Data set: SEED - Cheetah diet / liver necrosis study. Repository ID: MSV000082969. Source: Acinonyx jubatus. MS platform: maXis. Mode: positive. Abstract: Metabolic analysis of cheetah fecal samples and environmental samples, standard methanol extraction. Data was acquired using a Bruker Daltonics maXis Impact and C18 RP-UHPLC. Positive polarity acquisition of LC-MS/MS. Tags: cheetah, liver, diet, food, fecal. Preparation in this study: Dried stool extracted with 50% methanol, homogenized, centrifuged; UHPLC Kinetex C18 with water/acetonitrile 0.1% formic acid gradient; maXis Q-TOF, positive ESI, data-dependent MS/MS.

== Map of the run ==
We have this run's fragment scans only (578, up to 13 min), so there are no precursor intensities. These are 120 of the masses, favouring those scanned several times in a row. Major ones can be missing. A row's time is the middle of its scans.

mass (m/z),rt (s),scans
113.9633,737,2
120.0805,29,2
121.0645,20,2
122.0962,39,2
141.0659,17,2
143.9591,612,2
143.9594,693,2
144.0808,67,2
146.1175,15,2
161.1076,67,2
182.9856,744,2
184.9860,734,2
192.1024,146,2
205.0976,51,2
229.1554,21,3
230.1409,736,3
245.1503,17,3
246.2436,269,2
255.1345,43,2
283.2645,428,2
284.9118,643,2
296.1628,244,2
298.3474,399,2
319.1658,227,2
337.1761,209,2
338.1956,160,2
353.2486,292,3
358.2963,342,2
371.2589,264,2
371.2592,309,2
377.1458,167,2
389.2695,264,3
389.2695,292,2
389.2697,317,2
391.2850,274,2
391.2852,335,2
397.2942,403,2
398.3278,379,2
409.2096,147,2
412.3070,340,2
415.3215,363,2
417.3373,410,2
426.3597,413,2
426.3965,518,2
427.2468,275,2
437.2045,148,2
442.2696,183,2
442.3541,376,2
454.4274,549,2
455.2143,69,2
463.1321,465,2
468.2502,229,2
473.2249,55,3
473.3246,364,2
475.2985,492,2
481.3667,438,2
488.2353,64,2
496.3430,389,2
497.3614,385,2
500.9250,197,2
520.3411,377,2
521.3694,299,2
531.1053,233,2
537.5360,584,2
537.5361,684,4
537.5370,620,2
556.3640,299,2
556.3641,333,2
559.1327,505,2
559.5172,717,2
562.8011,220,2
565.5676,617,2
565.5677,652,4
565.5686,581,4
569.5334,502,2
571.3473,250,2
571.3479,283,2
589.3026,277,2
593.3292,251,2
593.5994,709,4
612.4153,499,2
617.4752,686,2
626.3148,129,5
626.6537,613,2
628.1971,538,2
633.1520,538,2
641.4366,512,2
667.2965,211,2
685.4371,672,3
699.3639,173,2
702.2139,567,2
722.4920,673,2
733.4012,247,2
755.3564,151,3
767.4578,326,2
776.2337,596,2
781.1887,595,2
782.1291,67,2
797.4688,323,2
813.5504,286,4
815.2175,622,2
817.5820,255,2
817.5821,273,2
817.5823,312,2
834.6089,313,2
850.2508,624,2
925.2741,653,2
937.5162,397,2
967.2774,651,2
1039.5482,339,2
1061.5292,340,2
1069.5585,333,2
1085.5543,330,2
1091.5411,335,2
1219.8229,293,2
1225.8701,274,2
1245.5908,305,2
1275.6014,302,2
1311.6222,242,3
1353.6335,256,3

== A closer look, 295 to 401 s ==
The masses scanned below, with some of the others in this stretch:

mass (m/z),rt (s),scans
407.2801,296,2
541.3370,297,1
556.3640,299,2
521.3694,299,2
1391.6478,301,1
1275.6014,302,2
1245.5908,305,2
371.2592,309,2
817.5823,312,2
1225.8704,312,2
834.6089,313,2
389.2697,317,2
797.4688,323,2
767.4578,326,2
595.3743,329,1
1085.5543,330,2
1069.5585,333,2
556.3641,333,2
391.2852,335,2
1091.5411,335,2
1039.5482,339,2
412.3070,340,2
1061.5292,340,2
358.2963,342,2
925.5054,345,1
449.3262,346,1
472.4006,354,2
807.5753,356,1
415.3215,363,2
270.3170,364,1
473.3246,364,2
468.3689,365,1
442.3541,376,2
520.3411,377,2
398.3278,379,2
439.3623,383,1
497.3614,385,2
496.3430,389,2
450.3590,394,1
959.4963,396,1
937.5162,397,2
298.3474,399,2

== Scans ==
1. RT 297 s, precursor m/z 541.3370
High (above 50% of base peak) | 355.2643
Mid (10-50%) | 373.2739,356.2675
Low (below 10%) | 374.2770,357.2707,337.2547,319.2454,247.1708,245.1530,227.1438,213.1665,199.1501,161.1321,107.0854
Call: Peaks explained: 373.2739 C24H37O3+, 245.1530 C16H21O2+. C29H49O9+; most likely C29H48O9 as [M+H]+. No structure assigned. Much of the strong signal is not assigned to this ion.

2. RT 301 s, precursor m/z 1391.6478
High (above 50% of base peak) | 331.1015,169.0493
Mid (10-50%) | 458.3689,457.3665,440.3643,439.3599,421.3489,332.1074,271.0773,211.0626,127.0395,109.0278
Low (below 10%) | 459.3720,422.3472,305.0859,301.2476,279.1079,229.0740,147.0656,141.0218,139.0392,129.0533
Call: Low-mass fragments fit 139.0392 C7H7O3+, 127.0395 C6H7O3+.

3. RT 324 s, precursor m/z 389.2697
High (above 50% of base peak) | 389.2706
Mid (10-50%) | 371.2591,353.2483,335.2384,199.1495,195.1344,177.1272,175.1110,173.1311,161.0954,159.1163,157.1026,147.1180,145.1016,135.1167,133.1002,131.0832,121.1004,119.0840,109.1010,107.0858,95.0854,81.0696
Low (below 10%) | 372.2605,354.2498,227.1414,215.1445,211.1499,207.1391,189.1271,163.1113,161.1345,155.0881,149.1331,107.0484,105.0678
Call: Peaks explained: 371.2591 C24H35O3+, 175.1110 C12H15O+, 159.1163 C12H15+, 135.1167 C10H15+. The ion is C24H37O4+. Likely class: Steroids and steroid derivatives.

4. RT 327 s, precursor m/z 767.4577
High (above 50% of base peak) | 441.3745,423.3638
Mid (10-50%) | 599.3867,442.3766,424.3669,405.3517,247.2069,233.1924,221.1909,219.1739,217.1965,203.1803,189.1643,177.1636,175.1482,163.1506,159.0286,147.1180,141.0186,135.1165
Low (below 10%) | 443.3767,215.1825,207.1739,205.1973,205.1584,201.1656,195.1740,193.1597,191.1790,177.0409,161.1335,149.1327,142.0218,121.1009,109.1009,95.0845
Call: Peaks explained: 441.3745 C30H49O2+, 423.3638 C30H47O+, 247.2069 C17H27O+, 203.1803 C15H23+, 177.1636 C13H21+, 141.0186 C6H5O4+. Likely Soyasaponin IV, CC1(C)CC(O)C2(C)CCC3(C)C(=CCC4C5(C)CCC(OC6OC(C(=O)O)C(O)C(O)C6OC6OCC(O)C(O)C6O)C(C)(CO)C5CCC43C)C2C1 or a close isomer (C41H66O13, [M+H]+).
Chance of each structure for C41H66O13 [M+H]+: Soyasaponin IV, CC1(C)CC(O)C2(C)CCC3(C)C(=CCC4C5(C)CCC(OC6OC(C(=O)O)C(O)C(O)C6OC6OCC(O)C(O)C6O)C(C)(CO)C5CCC43C)C2C1: 0.31; CC1(C)CC(O)C2(C)CCC3(C)C(=CCC4C5(C)CCC(OC6OC(C(=O)O)C(O)C(O)C6OC6OC(CO)C(O)C6O)C(C)(CO)C5CCC43C)C2C1: 0.05; something else: 0.64

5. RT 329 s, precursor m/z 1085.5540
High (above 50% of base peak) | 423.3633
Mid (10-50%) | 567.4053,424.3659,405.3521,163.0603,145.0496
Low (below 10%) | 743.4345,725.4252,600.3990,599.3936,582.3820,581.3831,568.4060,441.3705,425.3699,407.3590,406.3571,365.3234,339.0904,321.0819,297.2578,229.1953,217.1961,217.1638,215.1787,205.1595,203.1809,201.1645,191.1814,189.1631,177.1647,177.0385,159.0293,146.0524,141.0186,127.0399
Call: Assigned product ions: 423.3633 C30H47O+, 405.3521 C30H45+, 145.0496 C6H9O4+. Likely CC1=C(O)C(=O)CC(OC2CC(C)(C)CC3C4=CCC5C6(C)CCC(OC7OC(C(=O)O)C(O)C(O)C7OC7OC(CO)C(O)C(O)C7OC7OC(CO)C(O)C(O)C7O)C(C)(CO)C6CCC5(C)C4(C)CCC23C)O1 or a close isomer (C54H84O22, [M+H]+). Likely class: Prenol lipids.

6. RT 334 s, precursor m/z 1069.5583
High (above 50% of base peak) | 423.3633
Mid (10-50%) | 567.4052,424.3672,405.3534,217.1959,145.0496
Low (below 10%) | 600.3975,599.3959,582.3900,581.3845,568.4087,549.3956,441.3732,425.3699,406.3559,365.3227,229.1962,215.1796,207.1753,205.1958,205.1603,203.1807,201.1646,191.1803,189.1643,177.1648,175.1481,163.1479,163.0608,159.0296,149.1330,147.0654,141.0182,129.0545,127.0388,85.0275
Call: Likely Soyasaponin bg, CC1=C(O)C(=O)CC(OC2CC(C)(C)CC3C4=CCC5C6(C)CCC(OC7OC(C(=O)O)C(O)C(O)C7OC7OC(CO)C(O)C(O)C7OC7OC(C)C(O)C(O)C7O)C(C)(CO)C6CCC5(C)C4(C)CCC23C)O1 or a close isomer (C54H84O21, [M+H]+).

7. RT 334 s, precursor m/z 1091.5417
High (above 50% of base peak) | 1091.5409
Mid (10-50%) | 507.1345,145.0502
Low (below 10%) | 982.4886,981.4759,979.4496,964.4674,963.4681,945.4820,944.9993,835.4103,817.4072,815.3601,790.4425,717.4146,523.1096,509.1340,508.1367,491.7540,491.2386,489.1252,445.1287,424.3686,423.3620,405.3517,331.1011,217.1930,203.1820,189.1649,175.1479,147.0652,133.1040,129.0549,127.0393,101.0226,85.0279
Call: Elutes with scan 6, and the two masses fit one molecule, C54H84O21, as [M+H]+ there and [M+Na]+ here. Assigned product ions: 405.3517 C30H45+, 145.0502 C6H9O4+, 127.0393 C6H7O3+. Likely Soyasaponin bg, CC1=C(O)C(=O)CC(OC2CC(C)(C)CC3C4=CCC5C6(C)CCC(OC7OC(C(=O)O)C(O)C(O)C7OC7OC(CO)C(O)C(O)C7OC7OC(C)C(O)C(O)C7O)C(C)(CO)C6CCC5(C)C4(C)CCC23C)O1 or a close isomer (C54H84O21, [M+Na]+).
Chance of each structure for C54H84O21 [M+Na]+: Soyasaponin bg, CC1=C(O)C(=O)CC(OC2CC(C)(C)CC3C4=CCC5C6(C)CCC(OC7OC(C(=O)O)C(O)C(O)C7OC7OC(CO)C(O)C(O)C7OC7OC(C)C(O)C(O)C7O)C(C)(CO)C6CCC5(C)C4(C)CCC23C)O1: 0.47; something else: 0.53

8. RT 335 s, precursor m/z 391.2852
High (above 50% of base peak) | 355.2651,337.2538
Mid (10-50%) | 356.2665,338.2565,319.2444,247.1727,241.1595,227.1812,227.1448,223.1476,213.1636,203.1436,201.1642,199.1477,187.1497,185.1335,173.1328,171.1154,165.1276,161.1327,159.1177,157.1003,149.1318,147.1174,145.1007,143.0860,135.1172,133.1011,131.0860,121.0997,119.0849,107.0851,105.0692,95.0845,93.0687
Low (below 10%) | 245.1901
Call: Losses from the precursor: 3 H2O to 337.2538. Peaks explained: 337.2538 C24H33O+, 199.1477 C15H19+, 173.1328 C13H17+, 159.1177 C12H15+. C24H39O4+; most likely C24H38O4 as [M+H]+. No structure assigned. Likely class: Steroids and steroid derivatives.
Chance of each structure: CC(CCC(=O)O)C1CCC2C3CC(=O)C4CC(O)CCC4(C)C3CCC12C as [M+H]+: 0.16; 3beta,7beta-Dihydroxychol-5-en-24-oic Acid, CC(CCC(=O)O)C1CCC2C3C(O)C=C4CC(O)CCC4(C)C3CCC12C as [M+H]+: 0.06; Muricholic acid, CC(CCC(=O)O)C1CCC2C3C(O)C(O)C4CC(O)CCC4(C)C3CCC12C as [M+H-H2O]+: 0.04; 12alpha-hydroxy-3-oxo-5beta-cholan-24-oate, CC(CCC(=O)O)C1CCC2C3CCC4CC(=O)CCC4(C)C3CC(O)C12C as [M+H]+: 0.04; something else: 0.70

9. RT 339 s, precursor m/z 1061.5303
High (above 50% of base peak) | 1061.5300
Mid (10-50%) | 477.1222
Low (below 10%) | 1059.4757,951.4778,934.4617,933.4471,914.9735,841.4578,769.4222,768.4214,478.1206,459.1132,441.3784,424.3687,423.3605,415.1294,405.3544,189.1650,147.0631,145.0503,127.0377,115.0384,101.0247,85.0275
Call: Peaks explained: 951.4778 C52H71O16+, 145.0503 C6H9O4+, 115.0384 C5H7O3+, 85.0275 C4H5O2+. Tentatively 3-Rha(1-2)Ara(1-2)GluA-22-DDMP Soyasaponenol B (NMR), CC1=C(O)C(=O)CC(OC2CC(C)(C)CC3C4=CCC5C6(C)CCC(OC7OC(C(=O)O)C(O)C(O)C7OC7OCC(O)C(O)C7OC7OC(C)C(O)C(O)C7O)C(C)(CO)C6CCC5(C)C4(C)CCC23C)O1 or a related isomer (C53H82O20, [M+Na]+). Likely class: Organooxygen compounds.
Chance of each structure for C53H82O20 [M+Na]+: 3-Rha(1-2)Ara(1-2)GluA-22-DDMP Soyasaponenol B (NMR), CC1=C(O)C(=O)CC(OC2CC(C)(C)CC3C4=CCC5C6(C)CCC(OC7OC(C(=O)O)C(O)C(O)C7OC7OCC(O)C(O)C7OC7OC(C)C(O)C(O)C7O)C(C)(CO)C6CCC5(C)C4(C)CCC23C)O1: 0.40; something else: 0.60

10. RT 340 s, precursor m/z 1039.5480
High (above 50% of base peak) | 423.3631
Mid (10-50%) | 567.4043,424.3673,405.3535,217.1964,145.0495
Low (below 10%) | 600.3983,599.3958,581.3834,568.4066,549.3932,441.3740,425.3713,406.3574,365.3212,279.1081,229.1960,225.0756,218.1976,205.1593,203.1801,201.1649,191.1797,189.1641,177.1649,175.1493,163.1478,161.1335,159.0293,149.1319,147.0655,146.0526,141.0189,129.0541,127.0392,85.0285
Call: Comes out with scan 9, and the two masses fit one molecule, C53H82O20, as [M+Na]+ there and [M+H]+ here. Assigned ions: 423.3631 C30H47O+, 405.3535 C30H45+, 145.0495 C6H9O4+. Likely 3-Rha(1-2)Ara(1-2)GluA-22-DDMP Soyasaponenol B (NMR), CC1=C(O)C(=O)CC(OC2CC(C)(C)CC3C4=CCC5C6(C)CCC(OC7OC(C(=O)O)C(O)C(O)C7OC7OCC(O)C(O)C7OC7OC(C)C(O)C(O)C7O)C(C)(CO)C6CCC5(C)C4(C)CCC23C)O1 or a close isomer (C53H82O20, [M+H]+). Likely class: Organooxygen compounds.

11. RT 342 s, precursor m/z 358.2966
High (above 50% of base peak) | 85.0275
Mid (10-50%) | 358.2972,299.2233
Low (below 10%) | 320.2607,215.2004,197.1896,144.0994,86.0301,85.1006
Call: Losses from the precursor: C3H9N to 299.2233. Tentative composition C20H40NO4+. A better scan would help confirm this.

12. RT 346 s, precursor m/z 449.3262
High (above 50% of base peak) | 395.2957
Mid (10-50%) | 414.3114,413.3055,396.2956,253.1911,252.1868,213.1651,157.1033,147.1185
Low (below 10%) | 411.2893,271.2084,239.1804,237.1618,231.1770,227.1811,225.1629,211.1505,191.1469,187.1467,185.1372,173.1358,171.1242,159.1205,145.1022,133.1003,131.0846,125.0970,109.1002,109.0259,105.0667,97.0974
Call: Losses from the precursor: 2 H2O to 413.3055. Tentative composition C27H45O5+. This ion alone may not settle the call.

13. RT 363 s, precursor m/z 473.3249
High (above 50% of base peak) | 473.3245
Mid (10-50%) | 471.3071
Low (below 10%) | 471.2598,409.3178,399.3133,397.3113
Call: Tentative composition C27H46NaO5+.

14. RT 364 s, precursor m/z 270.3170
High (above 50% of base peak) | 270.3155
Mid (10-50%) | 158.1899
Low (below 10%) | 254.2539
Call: Tentative composition C18H40N+. A better scan would help confirm this.

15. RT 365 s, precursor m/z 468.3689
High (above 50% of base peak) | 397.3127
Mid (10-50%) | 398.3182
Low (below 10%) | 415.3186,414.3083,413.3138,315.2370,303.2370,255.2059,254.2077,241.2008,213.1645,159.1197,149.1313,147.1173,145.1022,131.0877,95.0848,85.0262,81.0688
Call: Fragments: 415.3186 C27H43O3+, 213.1645 C16H21+, 147.1173 C11H15+, 95.0848 C7H11+. The ion is C27H50NO5+.

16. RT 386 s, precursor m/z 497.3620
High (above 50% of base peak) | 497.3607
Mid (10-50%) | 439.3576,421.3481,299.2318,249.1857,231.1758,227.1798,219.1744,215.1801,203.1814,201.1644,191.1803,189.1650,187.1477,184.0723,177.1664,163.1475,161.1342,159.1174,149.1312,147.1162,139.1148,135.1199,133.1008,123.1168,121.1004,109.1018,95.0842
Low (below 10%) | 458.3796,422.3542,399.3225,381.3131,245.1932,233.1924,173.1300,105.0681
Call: Low-mass fragments fit 163.1475 C12H19+, 147.1162 C11H15+, 133.1008 C10H13+, 123.1168 C9H15+, 109.1018 C8H13+.

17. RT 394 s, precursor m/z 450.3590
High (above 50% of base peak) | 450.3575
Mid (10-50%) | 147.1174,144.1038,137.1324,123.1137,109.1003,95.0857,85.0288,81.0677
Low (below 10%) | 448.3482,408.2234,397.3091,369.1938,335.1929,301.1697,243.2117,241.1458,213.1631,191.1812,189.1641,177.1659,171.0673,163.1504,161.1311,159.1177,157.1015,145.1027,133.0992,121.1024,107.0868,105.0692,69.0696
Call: The ion is C27H48NO4+. Likely class: Steroids and steroid derivatives. A better scan would help confirm this.

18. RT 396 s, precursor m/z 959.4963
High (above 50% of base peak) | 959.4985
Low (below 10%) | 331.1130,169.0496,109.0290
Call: C49H76NaO17+; most likely C49H76O17 as [M+Na]+. No structure assigned. This ion alone may not settle the call.

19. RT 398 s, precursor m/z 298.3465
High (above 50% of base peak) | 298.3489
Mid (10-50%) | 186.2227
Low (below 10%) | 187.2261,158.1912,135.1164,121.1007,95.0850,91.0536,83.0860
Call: Low-mass fragments fit 95.0850 C7H11+, 91.0536 C7H7+, 83.0860 C6H11+. Often a marker: 91.0536 (benzyl or tropylium); isomers are possible.

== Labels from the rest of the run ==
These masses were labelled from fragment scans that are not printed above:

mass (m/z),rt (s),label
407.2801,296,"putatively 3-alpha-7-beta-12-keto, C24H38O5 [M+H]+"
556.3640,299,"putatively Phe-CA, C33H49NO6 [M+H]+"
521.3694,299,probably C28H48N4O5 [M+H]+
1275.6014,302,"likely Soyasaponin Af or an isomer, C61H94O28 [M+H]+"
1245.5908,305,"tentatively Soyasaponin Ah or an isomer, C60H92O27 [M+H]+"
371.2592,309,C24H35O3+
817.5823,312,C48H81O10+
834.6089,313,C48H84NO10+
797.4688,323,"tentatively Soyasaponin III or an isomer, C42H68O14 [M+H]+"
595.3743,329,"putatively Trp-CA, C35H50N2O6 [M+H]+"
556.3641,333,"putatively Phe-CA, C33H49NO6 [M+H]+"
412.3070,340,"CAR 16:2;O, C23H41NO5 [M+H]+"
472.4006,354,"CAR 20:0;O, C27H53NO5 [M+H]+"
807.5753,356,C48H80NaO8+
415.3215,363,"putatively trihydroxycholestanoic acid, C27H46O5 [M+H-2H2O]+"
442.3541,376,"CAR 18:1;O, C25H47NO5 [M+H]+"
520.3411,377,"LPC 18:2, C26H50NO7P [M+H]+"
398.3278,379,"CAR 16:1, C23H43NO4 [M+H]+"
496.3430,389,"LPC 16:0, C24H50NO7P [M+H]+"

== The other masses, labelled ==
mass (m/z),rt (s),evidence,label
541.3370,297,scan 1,probably C29H48O9 [M+H]+ (the spectrum may be mixed)
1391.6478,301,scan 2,no label
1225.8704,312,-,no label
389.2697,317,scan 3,C24H37O4+
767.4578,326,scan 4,"likely Soyasaponin IV or an isomer, C41H66O13 [M+H]+"
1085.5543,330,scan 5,"likely CC1=C(O)C(=O)CC(OC2CC(C)(C)CC3C4=CCC5C6(C)CCC(OC7OC(C(=O)O)C(O)C(O)C7OC7OC(CO)C(O)C(O)C7OC7OC(CO)C(O)C(O)C7O)C(C)(CO)C6CCC5(C)C4(C)CCC23C)O1 or an isomer, C54H84O22 [M+H]+"
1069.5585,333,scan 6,"likely Soyasaponin bg or an isomer, C54H84O21 [M+H]+"
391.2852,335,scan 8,probably C24H38O4 [M+H]+
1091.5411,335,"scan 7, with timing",probably [M+Na]+ of the molecule that gives 1069.5585 (likely Soyasaponin bg or an isomer)
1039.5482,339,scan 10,"likely 3-Rha(1-2)Ara(1-2)GluA-22-DDMP Soyasaponenol B (NMR) or an isomer, C53H82O20 [M+H]+"
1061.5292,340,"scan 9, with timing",probably [M+Na]+ of the molecule that gives 1039.5482 (C53H82O20)
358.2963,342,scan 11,tentatively C20H40NO4+
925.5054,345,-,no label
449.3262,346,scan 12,tentatively C27H45O5+
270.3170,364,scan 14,tentatively C18H40N+
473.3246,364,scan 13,tentatively C27H46NaO5+
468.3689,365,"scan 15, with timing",probably [M+NH4]+ of the molecule that gives 415.3215 (putatively trihydroxycholestanoic acid)
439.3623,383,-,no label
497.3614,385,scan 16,no label
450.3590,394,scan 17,probably C27H48NO4+
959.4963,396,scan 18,probably C49H76O17 [M+Na]+
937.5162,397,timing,probably [M+H]+ of the molecule that gives 959.4963 (C49H76O17)
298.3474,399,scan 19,no label

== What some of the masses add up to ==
- At 333 s, 2 masses probably come from one molecule, likely Soyasaponin bg or an isomer (C54H84O21): 1069.5585 [M+H]+ and 1091.5411 [M+Na]+.
- At 339 s, 2 masses probably come from one molecule, likely 3-Rha(1-2)Ara(1-2)GluA-22-DDMP Soyasaponenol B (NMR) or an isomer (C53H82O20): 1039.5482 [M+H]+ and 1061.5292 [M+Na]+.
- At 363 s, 2 masses probably come from one molecule, putatively trihydroxycholestanoic acid (C27H46O5): 415.3215 [M+H-2H2O]+ and 468.3689 [M+NH4]+.
- At 396 s, 2 masses probably come from one molecule, C49H76O17: 959.4963 [M+Na]+ and 937.5162 [M+H]+.